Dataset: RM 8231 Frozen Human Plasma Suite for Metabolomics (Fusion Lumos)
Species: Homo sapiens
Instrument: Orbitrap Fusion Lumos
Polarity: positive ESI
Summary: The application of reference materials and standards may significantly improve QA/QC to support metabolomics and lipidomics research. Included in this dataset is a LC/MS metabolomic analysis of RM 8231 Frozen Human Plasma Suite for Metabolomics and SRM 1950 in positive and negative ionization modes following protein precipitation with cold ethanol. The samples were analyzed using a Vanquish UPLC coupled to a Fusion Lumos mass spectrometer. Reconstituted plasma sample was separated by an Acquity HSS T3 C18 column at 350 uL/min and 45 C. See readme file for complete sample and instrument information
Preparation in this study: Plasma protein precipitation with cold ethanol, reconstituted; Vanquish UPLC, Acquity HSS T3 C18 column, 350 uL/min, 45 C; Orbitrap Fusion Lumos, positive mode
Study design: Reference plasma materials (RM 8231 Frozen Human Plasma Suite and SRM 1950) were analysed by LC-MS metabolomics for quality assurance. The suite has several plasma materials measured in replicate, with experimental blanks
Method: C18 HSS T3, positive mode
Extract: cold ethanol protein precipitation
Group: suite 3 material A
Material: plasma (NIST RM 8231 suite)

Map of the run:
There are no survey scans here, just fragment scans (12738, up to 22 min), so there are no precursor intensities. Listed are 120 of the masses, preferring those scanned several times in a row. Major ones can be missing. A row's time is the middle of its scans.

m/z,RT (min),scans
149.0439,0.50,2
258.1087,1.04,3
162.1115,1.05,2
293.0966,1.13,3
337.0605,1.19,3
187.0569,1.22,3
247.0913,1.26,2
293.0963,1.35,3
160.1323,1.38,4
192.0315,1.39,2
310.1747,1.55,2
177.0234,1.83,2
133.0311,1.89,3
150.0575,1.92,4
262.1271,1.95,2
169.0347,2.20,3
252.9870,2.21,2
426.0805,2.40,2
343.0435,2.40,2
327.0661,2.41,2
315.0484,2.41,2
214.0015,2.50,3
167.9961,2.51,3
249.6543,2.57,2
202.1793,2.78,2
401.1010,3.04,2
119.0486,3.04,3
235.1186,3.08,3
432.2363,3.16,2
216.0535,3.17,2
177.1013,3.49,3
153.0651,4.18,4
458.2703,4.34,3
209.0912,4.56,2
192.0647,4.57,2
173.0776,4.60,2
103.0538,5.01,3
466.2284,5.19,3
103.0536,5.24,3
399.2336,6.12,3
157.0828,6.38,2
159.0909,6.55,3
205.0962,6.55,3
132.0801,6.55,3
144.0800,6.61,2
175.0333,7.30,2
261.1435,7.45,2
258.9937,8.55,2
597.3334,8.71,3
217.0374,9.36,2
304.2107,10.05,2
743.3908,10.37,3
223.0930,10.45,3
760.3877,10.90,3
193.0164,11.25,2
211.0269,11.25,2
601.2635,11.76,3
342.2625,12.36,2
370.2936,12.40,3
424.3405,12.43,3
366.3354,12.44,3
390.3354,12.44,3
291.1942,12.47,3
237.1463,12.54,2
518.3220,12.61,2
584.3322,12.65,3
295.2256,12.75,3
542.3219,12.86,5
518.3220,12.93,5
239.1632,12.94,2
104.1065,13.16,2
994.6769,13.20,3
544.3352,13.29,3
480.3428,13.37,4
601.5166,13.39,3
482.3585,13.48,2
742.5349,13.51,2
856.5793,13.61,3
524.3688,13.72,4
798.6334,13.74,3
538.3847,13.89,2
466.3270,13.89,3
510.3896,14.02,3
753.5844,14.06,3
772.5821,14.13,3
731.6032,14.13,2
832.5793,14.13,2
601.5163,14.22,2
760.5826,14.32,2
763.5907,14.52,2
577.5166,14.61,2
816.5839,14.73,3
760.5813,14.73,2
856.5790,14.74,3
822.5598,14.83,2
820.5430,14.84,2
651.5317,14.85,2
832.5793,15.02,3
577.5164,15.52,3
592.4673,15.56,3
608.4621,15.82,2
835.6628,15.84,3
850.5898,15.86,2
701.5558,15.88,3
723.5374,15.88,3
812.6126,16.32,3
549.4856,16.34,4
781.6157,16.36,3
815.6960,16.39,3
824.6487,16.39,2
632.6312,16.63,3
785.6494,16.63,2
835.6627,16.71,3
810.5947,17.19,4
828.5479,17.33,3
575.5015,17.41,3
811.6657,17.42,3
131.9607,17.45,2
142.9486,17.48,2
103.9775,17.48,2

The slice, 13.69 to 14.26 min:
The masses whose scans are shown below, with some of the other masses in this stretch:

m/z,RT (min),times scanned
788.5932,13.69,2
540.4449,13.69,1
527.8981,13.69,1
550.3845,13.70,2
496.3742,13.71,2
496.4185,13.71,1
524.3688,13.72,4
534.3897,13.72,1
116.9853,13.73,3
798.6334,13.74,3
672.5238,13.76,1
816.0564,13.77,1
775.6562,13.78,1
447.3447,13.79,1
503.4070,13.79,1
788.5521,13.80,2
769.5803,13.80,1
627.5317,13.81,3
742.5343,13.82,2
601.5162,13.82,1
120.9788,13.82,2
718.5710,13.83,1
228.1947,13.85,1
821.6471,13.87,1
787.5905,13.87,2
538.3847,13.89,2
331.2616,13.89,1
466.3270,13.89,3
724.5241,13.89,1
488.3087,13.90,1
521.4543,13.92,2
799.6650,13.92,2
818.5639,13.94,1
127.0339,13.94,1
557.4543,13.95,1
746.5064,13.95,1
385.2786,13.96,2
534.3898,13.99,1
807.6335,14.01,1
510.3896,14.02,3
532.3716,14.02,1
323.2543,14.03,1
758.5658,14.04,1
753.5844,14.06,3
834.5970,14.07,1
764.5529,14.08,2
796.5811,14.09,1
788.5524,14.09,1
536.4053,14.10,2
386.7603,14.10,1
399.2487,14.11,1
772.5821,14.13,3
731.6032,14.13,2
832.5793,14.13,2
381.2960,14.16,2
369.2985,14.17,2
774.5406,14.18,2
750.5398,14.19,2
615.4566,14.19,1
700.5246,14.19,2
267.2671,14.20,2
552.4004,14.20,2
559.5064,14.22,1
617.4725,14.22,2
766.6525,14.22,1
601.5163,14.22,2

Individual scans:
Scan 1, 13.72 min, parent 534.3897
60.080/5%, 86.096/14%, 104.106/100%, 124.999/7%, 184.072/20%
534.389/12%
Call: The ion is C28H57NO6P+. Class: Glycerophospholipids.
Annotated peaks: 60.080 C3H10N+; 86.096 C5H12N+; 104.106 C5H14NO+; 124.999 C2H6O4P+; 184.072 C5H15NO4P+; 534.389 C28H57NO6P+ precursor

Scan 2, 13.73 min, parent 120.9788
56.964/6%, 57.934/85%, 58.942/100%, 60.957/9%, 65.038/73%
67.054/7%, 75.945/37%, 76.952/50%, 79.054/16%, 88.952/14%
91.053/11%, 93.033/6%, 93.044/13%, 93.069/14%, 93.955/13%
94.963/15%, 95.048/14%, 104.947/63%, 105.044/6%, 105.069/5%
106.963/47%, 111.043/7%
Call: Reads as inorganic or metal-containing ion.

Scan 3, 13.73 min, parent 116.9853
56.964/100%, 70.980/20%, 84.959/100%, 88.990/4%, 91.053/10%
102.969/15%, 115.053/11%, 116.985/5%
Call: Reads as inorganic or metal-containing ion.

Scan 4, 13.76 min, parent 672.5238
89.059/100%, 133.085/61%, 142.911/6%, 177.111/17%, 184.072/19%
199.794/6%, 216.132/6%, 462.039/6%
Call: Ion C34H74NO11+, likely [M+NH4]+ of C34H70O11; structure open. Class: Organooxygen compounds.
Annotated peaks: 89.059 C4H9O2+; 133.085 C6H13O3+; 177.111 C8H17O4+
Possible structures for C34H70O11 [M+NH4]+ (probability): 0.28 CCCCCCCCCCCCCCOCCOCCOCCOCCOCCOCCOCCOCCOCCOCCO; 0.05 CCCCCCCCCCCCC(C)OCCOCCOCCOCCOCCOCCOCCOCCOCCOCCO (in silico); 0.67 none of these

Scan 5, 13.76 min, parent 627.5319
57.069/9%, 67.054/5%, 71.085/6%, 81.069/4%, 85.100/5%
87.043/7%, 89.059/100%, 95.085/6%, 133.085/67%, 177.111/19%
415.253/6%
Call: Ion C41H71O4+, likely [M+H-H2O]+ of C41H72O5; structure open. Class: Glycerolipids. This scan alone may not settle the call.
Annotated peaks: 57.069 C4H9+; 67.054 C5H7+; 71.085 C5H11+; 81.069 C6H9+; 85.100 C6H13+; 87.043 C4H7O2+; 95.085 C7H11+

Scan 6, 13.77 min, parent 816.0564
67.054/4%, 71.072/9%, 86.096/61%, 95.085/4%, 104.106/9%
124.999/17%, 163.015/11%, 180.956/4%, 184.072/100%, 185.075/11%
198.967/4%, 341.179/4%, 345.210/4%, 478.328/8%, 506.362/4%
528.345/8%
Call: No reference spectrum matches. Formula: undetermined. Small ions: 104.106 C5H14NO+, 86.096 C5H12N+.

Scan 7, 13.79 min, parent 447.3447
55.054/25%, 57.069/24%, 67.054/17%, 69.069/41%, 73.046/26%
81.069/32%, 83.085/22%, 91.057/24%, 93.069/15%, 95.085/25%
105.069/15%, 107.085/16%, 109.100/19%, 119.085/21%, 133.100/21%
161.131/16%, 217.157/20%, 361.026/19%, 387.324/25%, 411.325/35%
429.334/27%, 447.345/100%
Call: The ion is C28H47O4+.
Annotated peaks: 55.054 C4H7+; 57.069 C4H9+; 67.054 C5H7+; 69.069 C5H9+; 81.069 C6H9+; 83.085 C6H11+; 93.069 C7H9+; 95.085 C7H11+; 105.069 C8H9+; 107.085 C8H11+; 109.100 C8H13+; 119.085 C9H11+; 133.100 C10H13+; 161.131 C12H17+; 217.157 C15H21O+; 387.324 C26H43O2+ (C2H4O2 lost); 429.334 C28H45O3+ (H2O lost); 447.345 C28H47O4+ precursor

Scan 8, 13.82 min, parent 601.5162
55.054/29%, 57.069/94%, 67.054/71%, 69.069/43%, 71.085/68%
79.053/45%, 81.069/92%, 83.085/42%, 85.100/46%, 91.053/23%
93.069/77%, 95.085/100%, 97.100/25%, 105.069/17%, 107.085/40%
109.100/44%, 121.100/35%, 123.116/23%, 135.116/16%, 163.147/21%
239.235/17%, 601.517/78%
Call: The ion is C39H69O4+. Class: Glycerolipids.
Annotated peaks: 55.054 C4H7+; 57.069 C4H9+; 67.054 C5H7+; 69.069 C5H9+; 71.085 C5H11+; 79.053 C6H7+; 81.069 C6H9+; 83.085 C6H11+; 85.100 C6H13+; 91.053 C7H7+; 93.069 C7H9+; 95.085 C7H11+; 97.100 C7H13+; 105.069 C8H9+; 107.085 C8H11+; 109.100 C8H13+; 121.100 C9H13+; 123.116 C9H15+; 135.116 C10H15+; 163.147 C12H19+; 239.235 C16H31O+; 601.517 C39H69O4+ precursor

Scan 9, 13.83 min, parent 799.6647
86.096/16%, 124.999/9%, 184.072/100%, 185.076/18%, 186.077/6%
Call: Lipid: SM 41:2;O2 (C46H91N2O6P, [M+H]+).
Annotated peaks: 86.096 C5H12N+; 124.999 C2H6O4P+; 184.072 C5H15NO4P+

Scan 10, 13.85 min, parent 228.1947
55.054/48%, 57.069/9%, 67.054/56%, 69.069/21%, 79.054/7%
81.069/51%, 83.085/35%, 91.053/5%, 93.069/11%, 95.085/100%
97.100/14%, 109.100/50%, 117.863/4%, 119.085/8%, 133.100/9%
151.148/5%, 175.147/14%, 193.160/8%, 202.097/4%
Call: The ion is C13H26NO2+.
Annotated peaks: 55.054 C4H7+; 57.069 C4H9+; 67.054 C5H7+; 69.069 C5H9+; 79.054 C6H7+; 81.069 C6H9+; 83.085 C6H11+; 91.053 C7H7+; 93.069 C7H9+; 95.085 C7H11+; 97.100 C7H13+; 109.100 C8H13+; 119.085 C9H11+; 133.100 C10H13+; 151.148 C11H19+ (C2H7NO2 lost); 175.147 C13H19+ (2 H2O + NH3 lost)

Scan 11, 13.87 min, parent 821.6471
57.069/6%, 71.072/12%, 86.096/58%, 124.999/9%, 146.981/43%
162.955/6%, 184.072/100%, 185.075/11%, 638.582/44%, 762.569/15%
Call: Appears at about the same time as scan 9, and together they fit one molecule, C46H91N2O6P, as [M+H]+ there and [M+Na]+ here. The ion is then C46H91N2NaO6P+.
Annotated peaks: 57.069 C4H9+; 86.096 C5H12N+; 146.981 C2H5NaO4P+; 762.569 C43H82NNaO6P+ (C3H9N lost)

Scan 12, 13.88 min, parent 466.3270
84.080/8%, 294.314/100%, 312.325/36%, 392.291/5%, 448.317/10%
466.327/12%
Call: Ion C23H49NO6P+, likely [M+H]+ of C23H48NO6P; structure open. Class: Glycerophospholipids.
Annotated peaks: 84.080 C5H10N+; 294.314 C20H40N+; 312.325 C20H42NO+; 466.327 C23H49NO6P+ precursor

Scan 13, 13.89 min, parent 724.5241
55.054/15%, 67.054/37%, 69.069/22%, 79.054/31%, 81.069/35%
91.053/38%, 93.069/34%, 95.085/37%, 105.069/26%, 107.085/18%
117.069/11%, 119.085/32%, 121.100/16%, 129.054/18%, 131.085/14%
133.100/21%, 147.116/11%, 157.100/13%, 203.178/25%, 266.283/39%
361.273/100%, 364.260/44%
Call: The ion is C41H75NO7P+. Class: Glycerophospholipids.
Annotated peaks: 55.054 C4H7+; 67.054 C5H7+; 69.069 C5H9+; 79.054 C6H7+; 81.069 C6H9+; 91.053 C7H7+; 93.069 C7H9+; 95.085 C7H11+; 105.069 C8H9+; 107.085 C8H11+; 117.069 C9H9+; 119.085 C9H11+; 121.100 C9H13+; 129.054 C6H9O3+; 131.085 C10H11+; 133.100 C10H13+; 147.116 C11H15+; 157.100 C12H13+; 203.178 C15H23+; 266.283 C18H36N+; 361.273 C26H35N+•; 364.260 C25H34NO+

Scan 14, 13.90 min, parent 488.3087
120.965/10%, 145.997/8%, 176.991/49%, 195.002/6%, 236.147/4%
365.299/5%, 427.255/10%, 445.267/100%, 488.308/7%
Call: Elutes with scan 12, and together they fit one molecule, C23H48NO6P, as [M+H]+ there and [M+Na]+ here. Probably LPE O-18:1, C23H48NO6P, as [M+Na]+.
Annotated peaks: 145.997 C2H6NNaO3P+; 176.991 C3H7NaO5P+; 195.002 C3H9NaO6P+; 365.299 C21H42NaO3+; 427.255 C21H41NaO5P+ (C2H7NO lost); 445.267 C21H43NaO6P+ (C2H5N lost); 488.308 C23H48NNaO6P+ precursor

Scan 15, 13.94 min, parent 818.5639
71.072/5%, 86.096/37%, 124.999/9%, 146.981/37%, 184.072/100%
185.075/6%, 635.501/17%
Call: The ion is C45H82NNaO8P+. Class: Glycerophospholipids.
Annotated peaks: 86.096 C5H12N+; 146.981 C2H5NaO4P+; 635.501 C42H67O4+

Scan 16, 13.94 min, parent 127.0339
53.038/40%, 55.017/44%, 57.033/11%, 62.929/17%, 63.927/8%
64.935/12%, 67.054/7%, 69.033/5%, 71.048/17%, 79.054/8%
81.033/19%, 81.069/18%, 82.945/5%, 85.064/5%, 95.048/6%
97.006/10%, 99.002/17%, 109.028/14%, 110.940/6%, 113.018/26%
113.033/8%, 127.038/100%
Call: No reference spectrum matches. Formula: undetermined. Neutral losses: C2H4 to 99.002. Small ions: 71.048 C4H7O+, 53.038 C4H5+.

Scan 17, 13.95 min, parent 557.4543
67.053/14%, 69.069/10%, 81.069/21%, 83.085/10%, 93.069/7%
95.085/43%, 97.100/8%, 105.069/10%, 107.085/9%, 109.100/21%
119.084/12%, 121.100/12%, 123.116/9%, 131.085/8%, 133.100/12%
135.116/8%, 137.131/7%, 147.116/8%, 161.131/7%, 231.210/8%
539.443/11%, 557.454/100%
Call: The ion is C36H61O4+. Class: Fatty Acyls.
Annotated peaks: 67.053 C5H7+; 69.069 C5H9+; 81.069 C6H9+; 83.085 C6H11+; 93.069 C7H9+; 95.085 C7H11+; 97.100 C7H13+; 105.069 C8H9+; 107.085 C8H11+; 109.100 C8H13+; 119.084 C9H11+; 121.100 C9H13+; 123.116 C9H15+; 131.085 C10H11+; 133.100 C10H13+; 135.116 C10H15+; 137.131 C10H17+; 147.116 C11H15+; 161.131 C12H17+; 231.210 C17H27+; 539.443 C36H59O3+ (H2O lost); 557.454 C36H61O4+ precursor

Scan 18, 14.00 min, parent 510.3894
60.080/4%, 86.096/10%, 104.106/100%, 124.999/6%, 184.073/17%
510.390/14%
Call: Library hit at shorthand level: LPC O-18:0 | C26H56NO6P | [M+H]+. Branching and the place of the chain on the backbone are not determined. Compound class: ether lysophosphatidylcholine.
Annotated peaks: 60.080 C3H10N+; 86.096 C5H12N+; 104.106 C5H14NO+; 124.999 C2H6O4P+; 184.073 C5H15NO4P+; 510.390 C26H57NO6P+ precursor

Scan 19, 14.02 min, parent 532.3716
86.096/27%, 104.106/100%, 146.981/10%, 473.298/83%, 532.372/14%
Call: Elutes with scan 18, and together they fit one molecule, C26H56NO6P, as [M+H]+ there and [M+Na]+ here. LPC O-18:0, C26H56NO6P, [M+Na]+ (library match). (ether lysophosphatidylcholine).
Annotated peaks: 86.096 C5H12N+; 104.106 C5H14NO+; 146.981 C2H5NaO4P+; 473.298 C23H47NaO6P+ (C3H9N lost); 532.372 C26H56NNaO6P+ precursor

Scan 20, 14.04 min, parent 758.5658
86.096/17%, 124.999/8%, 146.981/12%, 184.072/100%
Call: Lipid PC 34:2 (C42H80NO8P, [M+H]+); chains and positions are not fixed.
Annotated peaks: 86.096 C5H12N+; 124.999 C2H6O4P+; 184.072 C5H15NO4P+

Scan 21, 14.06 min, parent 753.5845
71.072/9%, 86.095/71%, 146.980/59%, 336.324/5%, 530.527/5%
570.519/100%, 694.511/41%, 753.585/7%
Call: Lipid SM 36:1;O2 (C41H83N2O6P, [M+Na]+); chains and positions are not fixed.
Annotated peaks: 86.095 C5H12N+; 146.980 C2H5NaO4P+; 336.324 C22H42NO+; 530.527 C36H68NO+; 694.511 C38H74NNaO6P+ (C3H9N lost); 753.585 C41H83N2NaO6P+ precursor

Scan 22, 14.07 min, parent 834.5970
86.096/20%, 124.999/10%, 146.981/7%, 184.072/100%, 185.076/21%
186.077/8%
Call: Lipid PC 40:6 (C48H84NO8P, [M+H]+); chains and positions are not fixed.
Annotated peaks: 86.096 C5H12N+; 124.999 C2H6O4P+; 184.072 C5H15NO4P+

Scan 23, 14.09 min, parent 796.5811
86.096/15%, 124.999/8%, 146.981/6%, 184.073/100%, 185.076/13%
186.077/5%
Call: Best ion formula, uncertain: C45H83NO8P+.
Annotated peaks: 86.096 C5H12N+; 124.999 C2H6O4P+; 184.073 C5H15NO4P+

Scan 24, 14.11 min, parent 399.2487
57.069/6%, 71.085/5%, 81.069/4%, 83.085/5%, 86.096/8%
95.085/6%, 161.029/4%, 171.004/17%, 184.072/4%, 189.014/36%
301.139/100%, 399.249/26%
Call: Ion C23H36NaO4+, likely [M+Na]+ of C23H36O4; structure open. Class: Benzene and substituted derivatives.
Annotated peaks: 57.069 C4H9+; 71.085 C5H11+; 81.069 C6H9+; 83.085 C6H11+; 95.085 C7H11+; 189.014 C8H6NaO4+; 301.139 C16H22NaO4+ (C7H14 lost); 399.249 C23H36NaO4+ precursor
Possible structures for C23H36O4 [M+Na]+ (probability): 0.06 2-O-heptan-2-yl 1-O-octyl benzene-1,2-dicarboxylate, CCCCCCCCOC(=O)c1ccccc1C(=O)OC(C)CCCCC; 0.06 CCCCCCCCOC(=O)c1ccccc1C(=O)OC(C(C)C)C(C)C; 0.05 2-O-heptan-4-yl 1-O-octyl benzene-1,2-dicarboxylate, CCCCCCCCOC(=O)c1ccccc1C(=O)OC(CCC)CCC; 0.04 1-O-heptyl 2-O-octyl benzene-1,2-dicarboxylate, CCCCCCCCOC(=O)c1ccccc1C(=O)OCCCCCCC (in silico); 0.03 CCCCCCCCOC(=O)c1ccccc1C(=O)OC(C)CCC(C)C; 0.76 none of these

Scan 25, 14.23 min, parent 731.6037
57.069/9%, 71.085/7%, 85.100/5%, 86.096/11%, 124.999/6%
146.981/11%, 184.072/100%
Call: Appears at about the same time as scan 21, and the two masses fit one molecule, C41H83N2O6P, as [M+Na]+ there and [M+H]+ here. So this ion is probably C41H84N2O6P+.
Annotated peaks: 57.069 C4H9+; 71.085 C5H11+; 85.100 C6H13+; 86.096 C5H12N+; 124.999 C2H6O4P+; 184.072 C5H15NO4P+

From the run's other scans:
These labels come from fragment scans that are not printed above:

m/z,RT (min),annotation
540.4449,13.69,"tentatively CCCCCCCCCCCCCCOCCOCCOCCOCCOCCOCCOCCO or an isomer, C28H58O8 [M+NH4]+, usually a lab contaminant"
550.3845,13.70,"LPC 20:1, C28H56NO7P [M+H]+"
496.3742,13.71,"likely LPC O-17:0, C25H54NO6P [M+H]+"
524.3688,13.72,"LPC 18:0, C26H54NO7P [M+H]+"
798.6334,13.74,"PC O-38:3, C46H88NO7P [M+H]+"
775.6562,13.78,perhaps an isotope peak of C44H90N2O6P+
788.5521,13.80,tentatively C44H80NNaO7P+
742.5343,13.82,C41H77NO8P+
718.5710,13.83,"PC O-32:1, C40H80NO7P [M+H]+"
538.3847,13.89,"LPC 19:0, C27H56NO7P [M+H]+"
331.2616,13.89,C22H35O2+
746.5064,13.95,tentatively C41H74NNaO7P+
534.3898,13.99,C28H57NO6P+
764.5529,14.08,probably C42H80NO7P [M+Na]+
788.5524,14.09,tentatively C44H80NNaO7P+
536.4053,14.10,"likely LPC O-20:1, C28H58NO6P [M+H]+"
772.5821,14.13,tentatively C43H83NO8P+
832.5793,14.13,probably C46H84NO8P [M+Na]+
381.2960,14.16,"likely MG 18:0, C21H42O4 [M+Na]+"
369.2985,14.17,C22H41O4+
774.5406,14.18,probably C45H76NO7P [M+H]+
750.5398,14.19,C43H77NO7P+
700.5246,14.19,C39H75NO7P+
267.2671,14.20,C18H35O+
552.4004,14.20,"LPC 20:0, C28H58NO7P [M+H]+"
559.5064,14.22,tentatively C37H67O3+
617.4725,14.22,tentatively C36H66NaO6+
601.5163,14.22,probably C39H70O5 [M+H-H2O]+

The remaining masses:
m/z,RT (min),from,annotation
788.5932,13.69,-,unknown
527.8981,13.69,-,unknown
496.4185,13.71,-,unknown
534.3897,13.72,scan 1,C28H57NO6P+
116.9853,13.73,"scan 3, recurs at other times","probably an inorganic or metal-containing ion (perhaps background, or a peak's tail)"
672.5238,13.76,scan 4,probably C34H70O11 [M+NH4]+
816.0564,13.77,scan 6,unknown
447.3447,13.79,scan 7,C28H47O4+
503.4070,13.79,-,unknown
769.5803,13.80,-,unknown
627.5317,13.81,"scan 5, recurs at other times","probably C41H72O5 [M+H-H2O]+ (perhaps background, or a peak's tail)"
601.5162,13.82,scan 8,C39H69O4+
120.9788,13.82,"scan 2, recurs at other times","probably an inorganic or metal-containing ion (perhaps background, or a peak's tail)"
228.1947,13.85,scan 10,C13H26NO2+
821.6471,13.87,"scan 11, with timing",probably [M+Na]+ of the molecule that gives 799.6650 (SM 41:2;O2)
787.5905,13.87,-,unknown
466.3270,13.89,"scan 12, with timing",probably [M+H]+ of the molecule that gives 488.3087 (likely LPE O-18:1)
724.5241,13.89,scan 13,C41H75NO7P+
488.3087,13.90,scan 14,"likely LPE O-18:1, C23H48NO6P [M+Na]+"
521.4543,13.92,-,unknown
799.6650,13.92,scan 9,"SM 41:2;O2, C46H91N2O6P [M+H]+"
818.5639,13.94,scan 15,C45H82NNaO8P+
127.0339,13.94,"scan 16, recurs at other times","unknown (perhaps background, or a peak's tail)"
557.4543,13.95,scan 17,C36H61O4+
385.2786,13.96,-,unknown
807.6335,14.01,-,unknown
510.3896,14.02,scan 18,"putatively LPC O-18:0, C26H56NO6P [M+H]+"
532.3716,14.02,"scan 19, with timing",probably [M+Na]+ of the molecule that gives 510.3896 (putatively LPC O-18:0)
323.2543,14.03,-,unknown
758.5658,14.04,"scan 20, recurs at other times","PC 34:2, C42H80NO8P [M+H]+ (perhaps background, or a peak's tail)"
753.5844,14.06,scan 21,"SM 36:1;O2, C41H83N2O6P [M+Na]+"
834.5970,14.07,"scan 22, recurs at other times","PC 40:6, C48H84NO8P [M+H]+ (perhaps background, or a peak's tail)"
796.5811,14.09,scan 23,tentatively C45H83NO8P+
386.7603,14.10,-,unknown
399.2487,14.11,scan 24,probably C23H36O4 [M+Na]+
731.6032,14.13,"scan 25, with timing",probably [M+H]+ of the molecule that gives 753.5844 (SM 36:1;O2)
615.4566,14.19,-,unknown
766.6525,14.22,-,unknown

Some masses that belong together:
- At 13.90 min, 2 masses probably come from one molecule, likely LPE O-18:1 (C23H48NO6P): 488.3087 [M+Na]+ and 466.3270 [M+H]+.
- At 13.92 min, 2 masses probably come from one molecule, SM 41:2;O2 (C46H91N2O6P): 799.6650 [M+H]+ and 821.6471 [M+Na]+.
- At 14.02 min, 2 masses probably come from one molecule, putatively LPC O-18:0 (C26H56NO6P): 510.3896 [M+H]+ and 532.3716 [M+Na]+.
- At 14.06 min, 2 masses probably come from one molecule, SM 36:1;O2 (C41H83N2O6P): 753.5844 [M+Na]+ and 731.6032 [M+H]+.